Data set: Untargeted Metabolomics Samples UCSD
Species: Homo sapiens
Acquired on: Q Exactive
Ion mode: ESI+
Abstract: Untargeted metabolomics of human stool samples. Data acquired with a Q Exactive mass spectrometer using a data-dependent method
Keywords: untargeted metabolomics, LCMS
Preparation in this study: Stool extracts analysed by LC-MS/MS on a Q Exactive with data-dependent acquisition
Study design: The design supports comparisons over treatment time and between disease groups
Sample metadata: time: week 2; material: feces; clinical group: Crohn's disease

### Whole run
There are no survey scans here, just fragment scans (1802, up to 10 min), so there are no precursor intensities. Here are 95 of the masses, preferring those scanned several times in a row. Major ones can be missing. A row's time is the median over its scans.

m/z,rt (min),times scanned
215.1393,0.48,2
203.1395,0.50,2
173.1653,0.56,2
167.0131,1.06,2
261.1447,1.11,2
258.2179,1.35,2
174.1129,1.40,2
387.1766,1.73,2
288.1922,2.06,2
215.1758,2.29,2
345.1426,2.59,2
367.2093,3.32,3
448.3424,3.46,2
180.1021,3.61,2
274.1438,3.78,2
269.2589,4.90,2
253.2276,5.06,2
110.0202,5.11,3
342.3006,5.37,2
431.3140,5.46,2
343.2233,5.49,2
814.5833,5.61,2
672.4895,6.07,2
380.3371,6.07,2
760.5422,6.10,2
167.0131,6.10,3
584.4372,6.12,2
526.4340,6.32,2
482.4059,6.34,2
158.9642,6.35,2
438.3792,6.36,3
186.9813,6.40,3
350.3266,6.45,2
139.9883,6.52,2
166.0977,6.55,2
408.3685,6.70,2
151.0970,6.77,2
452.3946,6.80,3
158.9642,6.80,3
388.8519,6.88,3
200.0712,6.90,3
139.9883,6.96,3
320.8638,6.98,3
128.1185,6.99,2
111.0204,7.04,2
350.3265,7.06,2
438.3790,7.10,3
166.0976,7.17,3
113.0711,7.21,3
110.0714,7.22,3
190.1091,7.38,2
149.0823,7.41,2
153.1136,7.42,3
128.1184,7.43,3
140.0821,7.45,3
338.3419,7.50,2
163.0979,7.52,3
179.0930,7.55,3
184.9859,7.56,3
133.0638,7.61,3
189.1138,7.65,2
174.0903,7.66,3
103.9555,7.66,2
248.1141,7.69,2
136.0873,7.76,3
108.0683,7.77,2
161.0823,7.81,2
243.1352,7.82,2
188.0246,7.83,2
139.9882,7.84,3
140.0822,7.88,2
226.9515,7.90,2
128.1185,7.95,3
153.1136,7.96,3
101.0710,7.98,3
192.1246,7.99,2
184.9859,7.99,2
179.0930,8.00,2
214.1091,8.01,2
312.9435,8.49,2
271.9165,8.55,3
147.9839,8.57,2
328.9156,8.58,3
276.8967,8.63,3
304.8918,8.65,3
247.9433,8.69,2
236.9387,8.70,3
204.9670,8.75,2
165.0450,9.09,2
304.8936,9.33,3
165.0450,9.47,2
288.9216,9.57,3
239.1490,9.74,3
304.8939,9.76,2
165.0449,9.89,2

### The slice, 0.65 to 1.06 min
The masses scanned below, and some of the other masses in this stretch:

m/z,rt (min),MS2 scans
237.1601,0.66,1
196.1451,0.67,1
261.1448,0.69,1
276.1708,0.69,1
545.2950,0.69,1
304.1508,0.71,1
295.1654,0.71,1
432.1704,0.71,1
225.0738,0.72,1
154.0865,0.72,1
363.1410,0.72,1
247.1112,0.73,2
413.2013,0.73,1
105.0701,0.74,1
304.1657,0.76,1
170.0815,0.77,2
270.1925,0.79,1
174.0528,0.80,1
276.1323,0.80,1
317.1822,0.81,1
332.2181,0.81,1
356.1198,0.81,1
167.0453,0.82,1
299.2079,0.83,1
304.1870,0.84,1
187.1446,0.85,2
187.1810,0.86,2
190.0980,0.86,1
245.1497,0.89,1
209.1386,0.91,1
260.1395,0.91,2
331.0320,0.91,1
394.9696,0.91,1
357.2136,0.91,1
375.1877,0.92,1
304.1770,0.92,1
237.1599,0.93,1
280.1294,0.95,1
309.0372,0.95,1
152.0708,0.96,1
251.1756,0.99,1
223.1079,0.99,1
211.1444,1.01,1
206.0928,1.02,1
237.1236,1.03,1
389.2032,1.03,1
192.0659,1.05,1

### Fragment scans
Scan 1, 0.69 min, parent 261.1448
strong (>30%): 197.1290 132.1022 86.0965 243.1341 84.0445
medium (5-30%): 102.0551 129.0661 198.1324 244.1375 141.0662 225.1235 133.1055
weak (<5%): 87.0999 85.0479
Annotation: Likely formula C11H20N2O5 ([M+H]+, ion C11H21N2O5+). Likely class: Carboxylic acids and derivatives.
Annotated peaks:
  84.0445 C4H6NO+ loss of C7H15NO4
  86.0965 C5H12N+ loss of C6H9NO5
  102.0551 C4H8NO2+ loss of C7H13NO3
  129.0661 C5H9N2O2+ loss of C6H12O3
  132.1022 C6H14NO2+ loss of C5H7NO3
  141.0662 C6H9N2O2+ loss of C5H12O3
  197.1290 C10H17N2O2+ loss of CH2O2 + H2O
  225.1235 C11H17N2O3+ loss of 2 H2O
  243.1341 C11H19N2O4+ loss of H2O
Candidates for C11H20N2O5 [M+H]+, with the chance of each:
  43% glutamylisoleucine, CCC(C)C(NC(=O)C(N)CCC(=O)O)C(=O)O
  3% Glu-Leu, CC(C)CC(NC(=O)C(N)CCC(=O)O)C(=O)O
  3% gamma-Glu-Ile, CCC(C)C(NC(=O)CCC(N)C(=O)O)C(=O)O
  51% none of these

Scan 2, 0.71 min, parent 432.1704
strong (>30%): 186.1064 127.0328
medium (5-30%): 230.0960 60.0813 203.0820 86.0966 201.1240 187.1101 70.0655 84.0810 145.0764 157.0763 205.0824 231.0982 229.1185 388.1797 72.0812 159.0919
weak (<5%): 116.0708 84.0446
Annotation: Tentative formulas, best first: C20H26N5O4S+, score 0.54. If right, neutral C20H25N5O4S, [M+H]+. If C20H26N5O4S+: assigned product ions: 388.1797 C19H26N5O2S+, 229.1185 C10H17N2O4+, 203.0820 C11H11N2O2+, 201.1240 C9H17N2O3+, 186.1064 C8H16N3S+, 159.0919 C10H11N2+, 157.0763 C10H9N2+, 145.0764 C9H9N2+, 127.0328 C5H7N2S+, 116.0708 C5H10NO2+, 86.0966 C5H12N+, 84.0810 C5H10N+, 72.0812 C4H10N+, 70.0655 C4H8N+, 60.0813 C3H10N+.

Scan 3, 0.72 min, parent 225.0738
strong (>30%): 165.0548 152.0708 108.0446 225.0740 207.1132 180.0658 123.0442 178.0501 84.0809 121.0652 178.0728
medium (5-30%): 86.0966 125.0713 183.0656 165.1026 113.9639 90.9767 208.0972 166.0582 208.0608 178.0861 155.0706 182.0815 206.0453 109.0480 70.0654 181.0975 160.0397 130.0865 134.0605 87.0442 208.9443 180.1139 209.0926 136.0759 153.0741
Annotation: Low-mass fragments fit 155.0706 C8H11O3+, 152.0708 C8H10NO2+, 108.0446 C6H6NO+, 87.0442 C4H7O2+, 70.0654 C4H8N+.

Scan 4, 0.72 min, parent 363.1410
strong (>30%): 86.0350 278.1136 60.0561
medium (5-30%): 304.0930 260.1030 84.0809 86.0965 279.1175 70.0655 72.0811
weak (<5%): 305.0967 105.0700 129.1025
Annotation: Low-mass fragments fit 86.0965 C5H12N+, 84.0809 C5H10N+, 72.0811 C4H10N+, 70.0655 C4H8N+.

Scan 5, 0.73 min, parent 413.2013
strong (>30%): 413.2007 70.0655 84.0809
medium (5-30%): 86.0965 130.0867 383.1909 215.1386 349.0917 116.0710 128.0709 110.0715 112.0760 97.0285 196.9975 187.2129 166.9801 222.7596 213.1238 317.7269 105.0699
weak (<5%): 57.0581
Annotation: Ion formula probably C16H30N4NaO7+. This scan alone may not settle the call.
Annotated peaks:
  70.0655 C4H8N+
  84.0809 C5H10N+
  86.0965 C5H12N+
  97.0285 C5H5O2+
  105.0699 C8H9+
  110.0715 C5H8N3+
  112.0760 C6H10NO+
  116.0710 C5H10NO2+
  128.0709 C6H10NO2+
  130.0867 C6H12NO2+
  213.1238 C10H17N2O3+
  215.1386 C10H19N2O3+ loss of C6H11N2NaO4
  383.1909 C15H28N4NaO6+ loss of CH2O
  413.2007 C16H30N4NaO7+ precursor

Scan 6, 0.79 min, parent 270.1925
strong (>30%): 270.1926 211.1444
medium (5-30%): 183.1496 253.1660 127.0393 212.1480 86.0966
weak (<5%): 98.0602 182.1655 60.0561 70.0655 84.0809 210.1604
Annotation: Tentatively cyclo(L-Leu-Arg), CC(C)CC1NC(=O)C(CCCNC(=N)N)NC1=O or a related isomer (C12H23N5O2, [M+H]+). Likely class: Carboxylic acids and derivatives.
Annotated peaks:
  86.0966 C5H12N+ loss of C7H12N4O2
  98.0602 C5H8NO+ loss of C7H16N4O
  182.1655 C10H20N3+ loss of C2H4N2O2
  183.1496 C10H19N2O+ loss of C2H5N3O
  211.1444 C11H19N2O2+ loss of CH5N3
  253.1660 C12H21N4O2+ loss of NH3
  270.1926 C12H24N5O2+ precursor
Candidates for C12H23N5O2 [M+H]+, with the chance of each:
  36% cyclo(L-Leu-Arg), CC(C)CC1NC(=O)C(CCCNC(=N)N)NC1=O
  8% CCC(C)C1NC(=O)C(CCCNC(=N)N)NC1=O (in silico)
  56% none of these

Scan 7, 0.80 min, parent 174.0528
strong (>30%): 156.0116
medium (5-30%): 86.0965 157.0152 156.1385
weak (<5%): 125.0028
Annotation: Ion formula C8H9NNaO2+; adduct and structure open. Another ion of the same compound would help confirm this. Much of the strong signal is not assigned to this ion.

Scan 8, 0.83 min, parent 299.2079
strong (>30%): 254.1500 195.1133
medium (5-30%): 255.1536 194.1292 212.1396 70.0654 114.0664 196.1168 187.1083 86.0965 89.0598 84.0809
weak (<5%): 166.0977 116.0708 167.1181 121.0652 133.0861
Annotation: Ion formula probably C14H27N4O3+.
Annotated peaks:
  70.0654 C4H8N+
  84.0809 C5H10N+
  86.0965 C5H12N+
  114.0664 C4H8N3O+ loss of C10H19NO2
  187.1083 C8H15N2O3+ loss of C6H12N2
  194.1292 C10H16N3O+ loss of C4H11NO2
  195.1133 C10H15N2O2+ loss of C4H12N2O
  212.1396 C10H18N3O2+ loss of C4H9NO
  254.1500 C12H20N3O3+ loss of C2H7N

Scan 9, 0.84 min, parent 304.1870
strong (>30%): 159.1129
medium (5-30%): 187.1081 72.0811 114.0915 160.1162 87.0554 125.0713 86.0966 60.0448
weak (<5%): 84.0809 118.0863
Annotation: Tentatively Ser-Val-Val, CC(C)C(NC(=O)C(NC(=O)C(N)CO)C(C)C)C(=O)O or a related isomer (C13H25N3O5, [M+H]+).
Annotated peaks:
  60.0448 C2H6NO+
  72.0811 C4H10N+
  84.0809 C5H10N+
  86.0966 C5H12N+
  87.0554 C3H7N2O+
  114.0915 C6H12NO+ loss of C7H14N2O4
  118.0863 C5H12NO2+ loss of C8H14N2O3
  125.0713 C6H9N2O+ loss of C7H17NO4
  159.1129 C7H15N2O2+ loss of C6H11NO3
  187.1081 C8H15N2O3+ loss of C5H11NO2

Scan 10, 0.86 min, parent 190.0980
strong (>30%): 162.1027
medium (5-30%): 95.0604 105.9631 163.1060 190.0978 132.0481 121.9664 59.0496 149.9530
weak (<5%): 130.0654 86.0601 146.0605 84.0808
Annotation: Ion formula probably C10H12N3O+. This spectrum alone may not be enough to confirm it.
Annotated peaks:
  59.0496 C3H7O+ loss of C7H5N3
  86.0601 C4H8NO+ loss of C6H4N2
  95.0604 C5H7N2+ loss of C5H5NO
  130.0654 C9H8N+ loss of CH4N2O
  162.1027 C9H12N3+ loss of CO
  190.0978 C10H12N3O+ precursor

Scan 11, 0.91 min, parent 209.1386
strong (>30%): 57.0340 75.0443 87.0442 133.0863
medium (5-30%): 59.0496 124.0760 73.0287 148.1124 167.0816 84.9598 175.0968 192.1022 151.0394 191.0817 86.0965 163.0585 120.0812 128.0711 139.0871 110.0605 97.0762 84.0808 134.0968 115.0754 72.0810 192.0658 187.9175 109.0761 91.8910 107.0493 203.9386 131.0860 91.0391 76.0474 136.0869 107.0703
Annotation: Low-mass fragments fit 139.0871 C7H11N2O+, 136.0869 C7H10N3+, 134.0968 C9H12N+, 133.0863 C6H13O3+, 124.0760 C7H10NO+, 120.0812 C8H10N+, 110.0605 C6H8NO+, 109.0761 C6H9N2+, 107.0703 C4H11O3+, 97.0762 C5H9N2+, 91.0391 C3H7O3+, 86.0965 C5H12N+, 84.0808 C5H10N+, 75.0443 C3H7O2+, 72.0810 C4H10N+, 59.0496 C3H7O+.

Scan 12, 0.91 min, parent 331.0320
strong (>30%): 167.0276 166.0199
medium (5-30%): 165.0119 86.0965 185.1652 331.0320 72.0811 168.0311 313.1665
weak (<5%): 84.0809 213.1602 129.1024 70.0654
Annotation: Low-mass fragments fit 86.0965 C5H12N+, 72.0811 C4H10N+.

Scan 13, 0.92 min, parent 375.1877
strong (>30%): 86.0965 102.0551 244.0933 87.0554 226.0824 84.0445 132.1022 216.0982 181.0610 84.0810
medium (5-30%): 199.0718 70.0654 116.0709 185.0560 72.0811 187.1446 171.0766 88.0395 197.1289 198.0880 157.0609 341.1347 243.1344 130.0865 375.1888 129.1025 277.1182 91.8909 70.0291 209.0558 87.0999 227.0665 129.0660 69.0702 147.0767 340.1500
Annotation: Tentatively Asn-Glu-Ile, CCC(C)C(NC(=O)C(CCC(=O)O)NC(=O)C(N)CC(N)=O)C(=O)O or a related isomer (C15H26N4O7, [M+H]+).
Annotated peaks:
  69.0702 C5H9+
  70.0291 C3H4NO+
  70.0654 C4H8N+
  72.0811 C4H10N+
  84.0445 C4H6NO+
  84.0810 C5H10N+
  86.0965 C5H12N+
  87.0554 C3H7N2O+
  88.0395 C3H6NO2+
  102.0551 C4H8NO2+
  116.0709 C5H10NO2+
  129.0660 C5H9N2O2+
  129.1025 C6H13N2O+
  130.0865 C6H12NO2+
  132.1022 C6H14NO2+
  147.0767 C5H11N2O3+
  157.0609 C6H9N2O3+
  171.0766 C7H11N2O3+
  181.0610 C8H9N2O3+ loss of C7H18N2O4
  185.0560 C7H9N2O4+ loss of C8H18N2O3
  187.1446 C9H19N2O2+ loss of C6H8N2O5
  197.1289 C10H17N2O2+ loss of C5H10N2O5
  198.0880 C8H12N3O3+ loss of C7H15NO4
  199.0718 C8H11N2O4+ loss of C7H16N2O3
  216.0982 C8H14N3O4+ loss of C7H13NO3
  226.0824 C9H12N3O4+ loss of C6H15NO3
  227.0665 C9H11N2O5+ loss of C6H16N2O2
  243.1344 C11H19N2O4+ loss of C4H8N2O3
  244.0933 C9H14N3O5+ loss of C6H13NO2
  277.1182 C14H17N2O4+
  340.1500 C15H22N3O6+ loss of H2O + NH3
  375.1888 C15H27N4O7+ precursor
Candidates for C15H26N4O7 [M+H]+, with the chance of each:
  34% Asn-Glu-Ile, CCC(C)C(NC(=O)C(CCC(=O)O)NC(=O)C(N)CC(N)=O)C(=O)O
  3% Asn-Glu-Leu, CC(C)CC(NC(=O)C(CCC(=O)O)NC(=O)C(N)CC(N)=O)C(=O)O
  63% none of these

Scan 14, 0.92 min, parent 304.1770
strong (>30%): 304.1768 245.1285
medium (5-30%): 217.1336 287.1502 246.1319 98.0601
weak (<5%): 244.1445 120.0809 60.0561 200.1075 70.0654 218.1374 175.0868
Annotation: Tentatively N=C(N)NCCCC1NC(=O)C(Cc2ccccc2)NC1=O or a related isomer (C15H21N5O2, [M+H]+).
Annotated peaks:
  98.0601 C5H8NO+
  120.0809 C8H10N+ loss of C7H12N4O2
  217.1336 C13H17N2O+ loss of C2H5N3O
  244.1445 C14H18N3O+ loss of CH4N2O
  245.1285 C14H17N2O2+ loss of CH5N3
  287.1502 C15H19N4O2+ loss of NH3
  304.1768 C15H22N5O2+ precursor

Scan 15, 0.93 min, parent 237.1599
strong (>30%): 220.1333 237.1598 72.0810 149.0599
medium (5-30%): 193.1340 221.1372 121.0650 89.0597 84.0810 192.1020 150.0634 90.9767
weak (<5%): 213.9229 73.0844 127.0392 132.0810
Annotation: Likely formula C13H20N2O2 ([M+H]+, ion C13H21N2O2+).
Annotated peaks:
  72.0810 C4H10N+ loss of C9H11NO2
  84.0810 C5H10N+ loss of C8H11NO2
  121.0650 C8H9O+ loss of C5H12N2O
  149.0599 C9H9O2+ loss of C4H12N2
  192.1020 C11H14NO2+ loss of C2H7N
  193.1340 C11H17N2O+ loss of C2H4O
  220.1333 C13H18NO2+ loss of NH3
  237.1598 C13H21N2O2+ precursor
Candidates for C13H20N2O2 [M+H]+, with the chance of each:
  25% N-(4-aminobutyl)-3-(4-hydroxyphenyl)propanimidic acid, NCCCCNC(=O)CCc1ccc(O)cc1
  10% NCCCCNC(=O)CCc1cccc(O)c1 (in silico)
  8% N-(4-aminobutyl)-3-(2-hydroxyphenyl)propanamide, NCCCCNC(=O)CCc1ccccc1O
  57% none of these

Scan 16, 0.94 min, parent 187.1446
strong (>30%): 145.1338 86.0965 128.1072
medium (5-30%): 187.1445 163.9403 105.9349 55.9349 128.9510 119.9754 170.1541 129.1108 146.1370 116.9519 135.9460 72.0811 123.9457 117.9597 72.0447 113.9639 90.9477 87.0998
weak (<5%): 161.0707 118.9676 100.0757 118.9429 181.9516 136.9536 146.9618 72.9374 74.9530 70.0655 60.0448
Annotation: C9H18N2O2, seen as [M+H]+; assigned to N-(5-acetamidopentyl)acetamide, CC(=O)NCCCCCNC(C)=O. Likely class: Carboxylic acids and derivatives.
Annotated peaks:
  72.0447 C3H6NO+ loss of C6H13NO
  72.0811 C4H10N+ loss of C5H9NO2
  86.0965 C5H12N+ loss of C4H7NO2
  100.0757 C5H10NO+ (*CCCNC(C)=O)
  128.1072 C7H14NO+ (*CCCCCNC(C)=O)
  145.1338 C7H17N2O+ loss of C2H2O
  187.1445 C9H19N2O2+ precursor
Candidates for C9H18N2O2 [M+H]+, with the chance of each:
  94% N-(5-acetamidopentyl)acetamide, CC(=O)NCCCCCNC(C)=O
  6% none of these

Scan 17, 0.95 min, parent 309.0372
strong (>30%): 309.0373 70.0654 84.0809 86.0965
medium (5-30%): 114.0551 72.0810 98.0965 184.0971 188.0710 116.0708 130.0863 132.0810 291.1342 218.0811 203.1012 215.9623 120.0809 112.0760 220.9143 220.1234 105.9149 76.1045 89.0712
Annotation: Low-mass fragments fit 132.0810 C9H10N+, 130.0863 C6H12NO2+, 116.0708 C5H10NO2+, 114.0551 C5H8NO2+, 112.0760 C6H10NO+, 98.0965 C6H12N+, 89.0712 C3H9N2O+, 86.0965 C5H12N+, 84.0809 C5H10N+, 72.0810 C4H10N+, 70.0654 C4H8N+.

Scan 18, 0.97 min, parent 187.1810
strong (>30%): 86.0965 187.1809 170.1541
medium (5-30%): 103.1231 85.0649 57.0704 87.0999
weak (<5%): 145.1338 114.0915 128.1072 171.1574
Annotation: Likely formula C10H22N2O ([M+H]+, ion C10H23N2O+).
Annotated peaks:
  57.0704 C4H9+ loss of C6H14N2O
  85.0649 C5H9O+ loss of C5H14N2
  86.0965 C5H12N+ loss of C5H11NO
  103.1231 C5H15N2+ loss of C5H8O
  114.0915 C6H12NO+ loss of C4H11N
  128.1072 C7H14NO+ loss of C3H9N
  145.1338 C7H17N2O+ loss of C3H6
  170.1541 C10H20NO+ loss of NH3
  187.1809 C10H23N2O+ precursor
Candidates for C10H22N2O [M+H]+, with the chance of each:
  6% C5:0 Cadaverine, CCCCC(=O)NCCCCCN (in silico)
  5% N-(5-aminopentyl)-3-methylbutanamide, CC(C)CC(=O)NCCCCCN (in silico)
  89% none of these

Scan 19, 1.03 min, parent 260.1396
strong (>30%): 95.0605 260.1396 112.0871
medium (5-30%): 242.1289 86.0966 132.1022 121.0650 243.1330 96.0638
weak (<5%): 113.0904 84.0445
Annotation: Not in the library, but it fragments like FA 9:4 amide of histamine offset by +15.9949 = +O. (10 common, 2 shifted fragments) That gives C14H17N3O2 ([M+H]+). Most simply an extra oxygen (hydroxylated or oxidized form), position undetermined. Treat the relationship as a lead only.
Annotated peaks:
  84.0445 C4H6NO+ loss of C10H12N2O
  86.0966 C5H12N+ loss of C9H6N2O2
  95.0605 C5H7N2+ loss of C9H11NO2
  112.0871 C5H10N3+ loss of C9H8O2
  121.0650 C8H9O+ loss of C6H9N3O
  132.1022 C6H14NO2+ loss of C8H4N2
  242.1289 C14H16N3O+ loss of H2O
  260.1396 C14H18N3O2+ precursor

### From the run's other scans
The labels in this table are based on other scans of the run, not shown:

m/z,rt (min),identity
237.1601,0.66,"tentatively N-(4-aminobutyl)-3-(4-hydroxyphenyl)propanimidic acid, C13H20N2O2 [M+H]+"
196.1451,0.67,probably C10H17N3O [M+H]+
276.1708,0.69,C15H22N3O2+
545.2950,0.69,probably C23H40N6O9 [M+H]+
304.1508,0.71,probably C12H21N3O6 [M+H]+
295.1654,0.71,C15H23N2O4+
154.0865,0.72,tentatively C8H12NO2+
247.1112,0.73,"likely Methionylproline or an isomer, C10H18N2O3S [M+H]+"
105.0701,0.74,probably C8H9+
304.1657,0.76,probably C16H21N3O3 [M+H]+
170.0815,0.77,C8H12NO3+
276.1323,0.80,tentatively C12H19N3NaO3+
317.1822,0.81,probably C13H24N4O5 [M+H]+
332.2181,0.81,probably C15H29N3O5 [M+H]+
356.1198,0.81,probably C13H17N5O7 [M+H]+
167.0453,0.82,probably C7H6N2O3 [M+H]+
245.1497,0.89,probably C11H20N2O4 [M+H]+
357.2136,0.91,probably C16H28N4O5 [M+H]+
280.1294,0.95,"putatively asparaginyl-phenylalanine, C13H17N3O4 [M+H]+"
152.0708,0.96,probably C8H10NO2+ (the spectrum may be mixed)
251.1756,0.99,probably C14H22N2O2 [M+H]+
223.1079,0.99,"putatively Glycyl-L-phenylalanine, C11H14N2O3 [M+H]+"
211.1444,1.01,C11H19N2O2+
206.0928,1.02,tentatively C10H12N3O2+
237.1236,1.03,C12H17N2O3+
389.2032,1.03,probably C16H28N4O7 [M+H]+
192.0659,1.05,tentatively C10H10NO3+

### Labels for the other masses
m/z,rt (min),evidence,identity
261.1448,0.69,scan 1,probably C11H20N2O5 [M+H]+
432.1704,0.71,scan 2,unknown
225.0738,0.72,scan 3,unknown
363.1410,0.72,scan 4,unknown
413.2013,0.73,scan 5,tentatively C16H30N4NaO7+
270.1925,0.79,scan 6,"tentatively cyclo(L-Leu-Arg) or an isomer, C12H23N5O2 [M+H]+"
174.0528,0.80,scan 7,probably C8H9NNaO2+ (the spectrum may be mixed)
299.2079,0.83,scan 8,tentatively C14H27N4O3+
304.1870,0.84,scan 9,"tentatively Ser-Val-Val or an isomer, C13H25N3O5 [M+H]+"
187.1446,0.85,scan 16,"N-(5-acetamidopentyl)acetamide, C9H18N2O2 [M+H]+"
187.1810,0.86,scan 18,probably C10H22N2O [M+H]+
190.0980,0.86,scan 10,tentatively C10H12N3O+
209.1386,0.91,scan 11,unknown
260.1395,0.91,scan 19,probably C14H17N3O2 [M+H]+
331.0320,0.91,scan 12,unknown
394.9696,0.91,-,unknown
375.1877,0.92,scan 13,"tentatively Asn-Glu-Ile or an isomer, C15H26N4O7 [M+H]+"
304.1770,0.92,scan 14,"tentatively N=C(N)NCCCC1NC(=O)C(Cc2ccccc2)NC1=O or an isomer, C15H21N5O2 [M+H]+"
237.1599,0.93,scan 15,probably C13H20N2O2 [M+H]+
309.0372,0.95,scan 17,unknown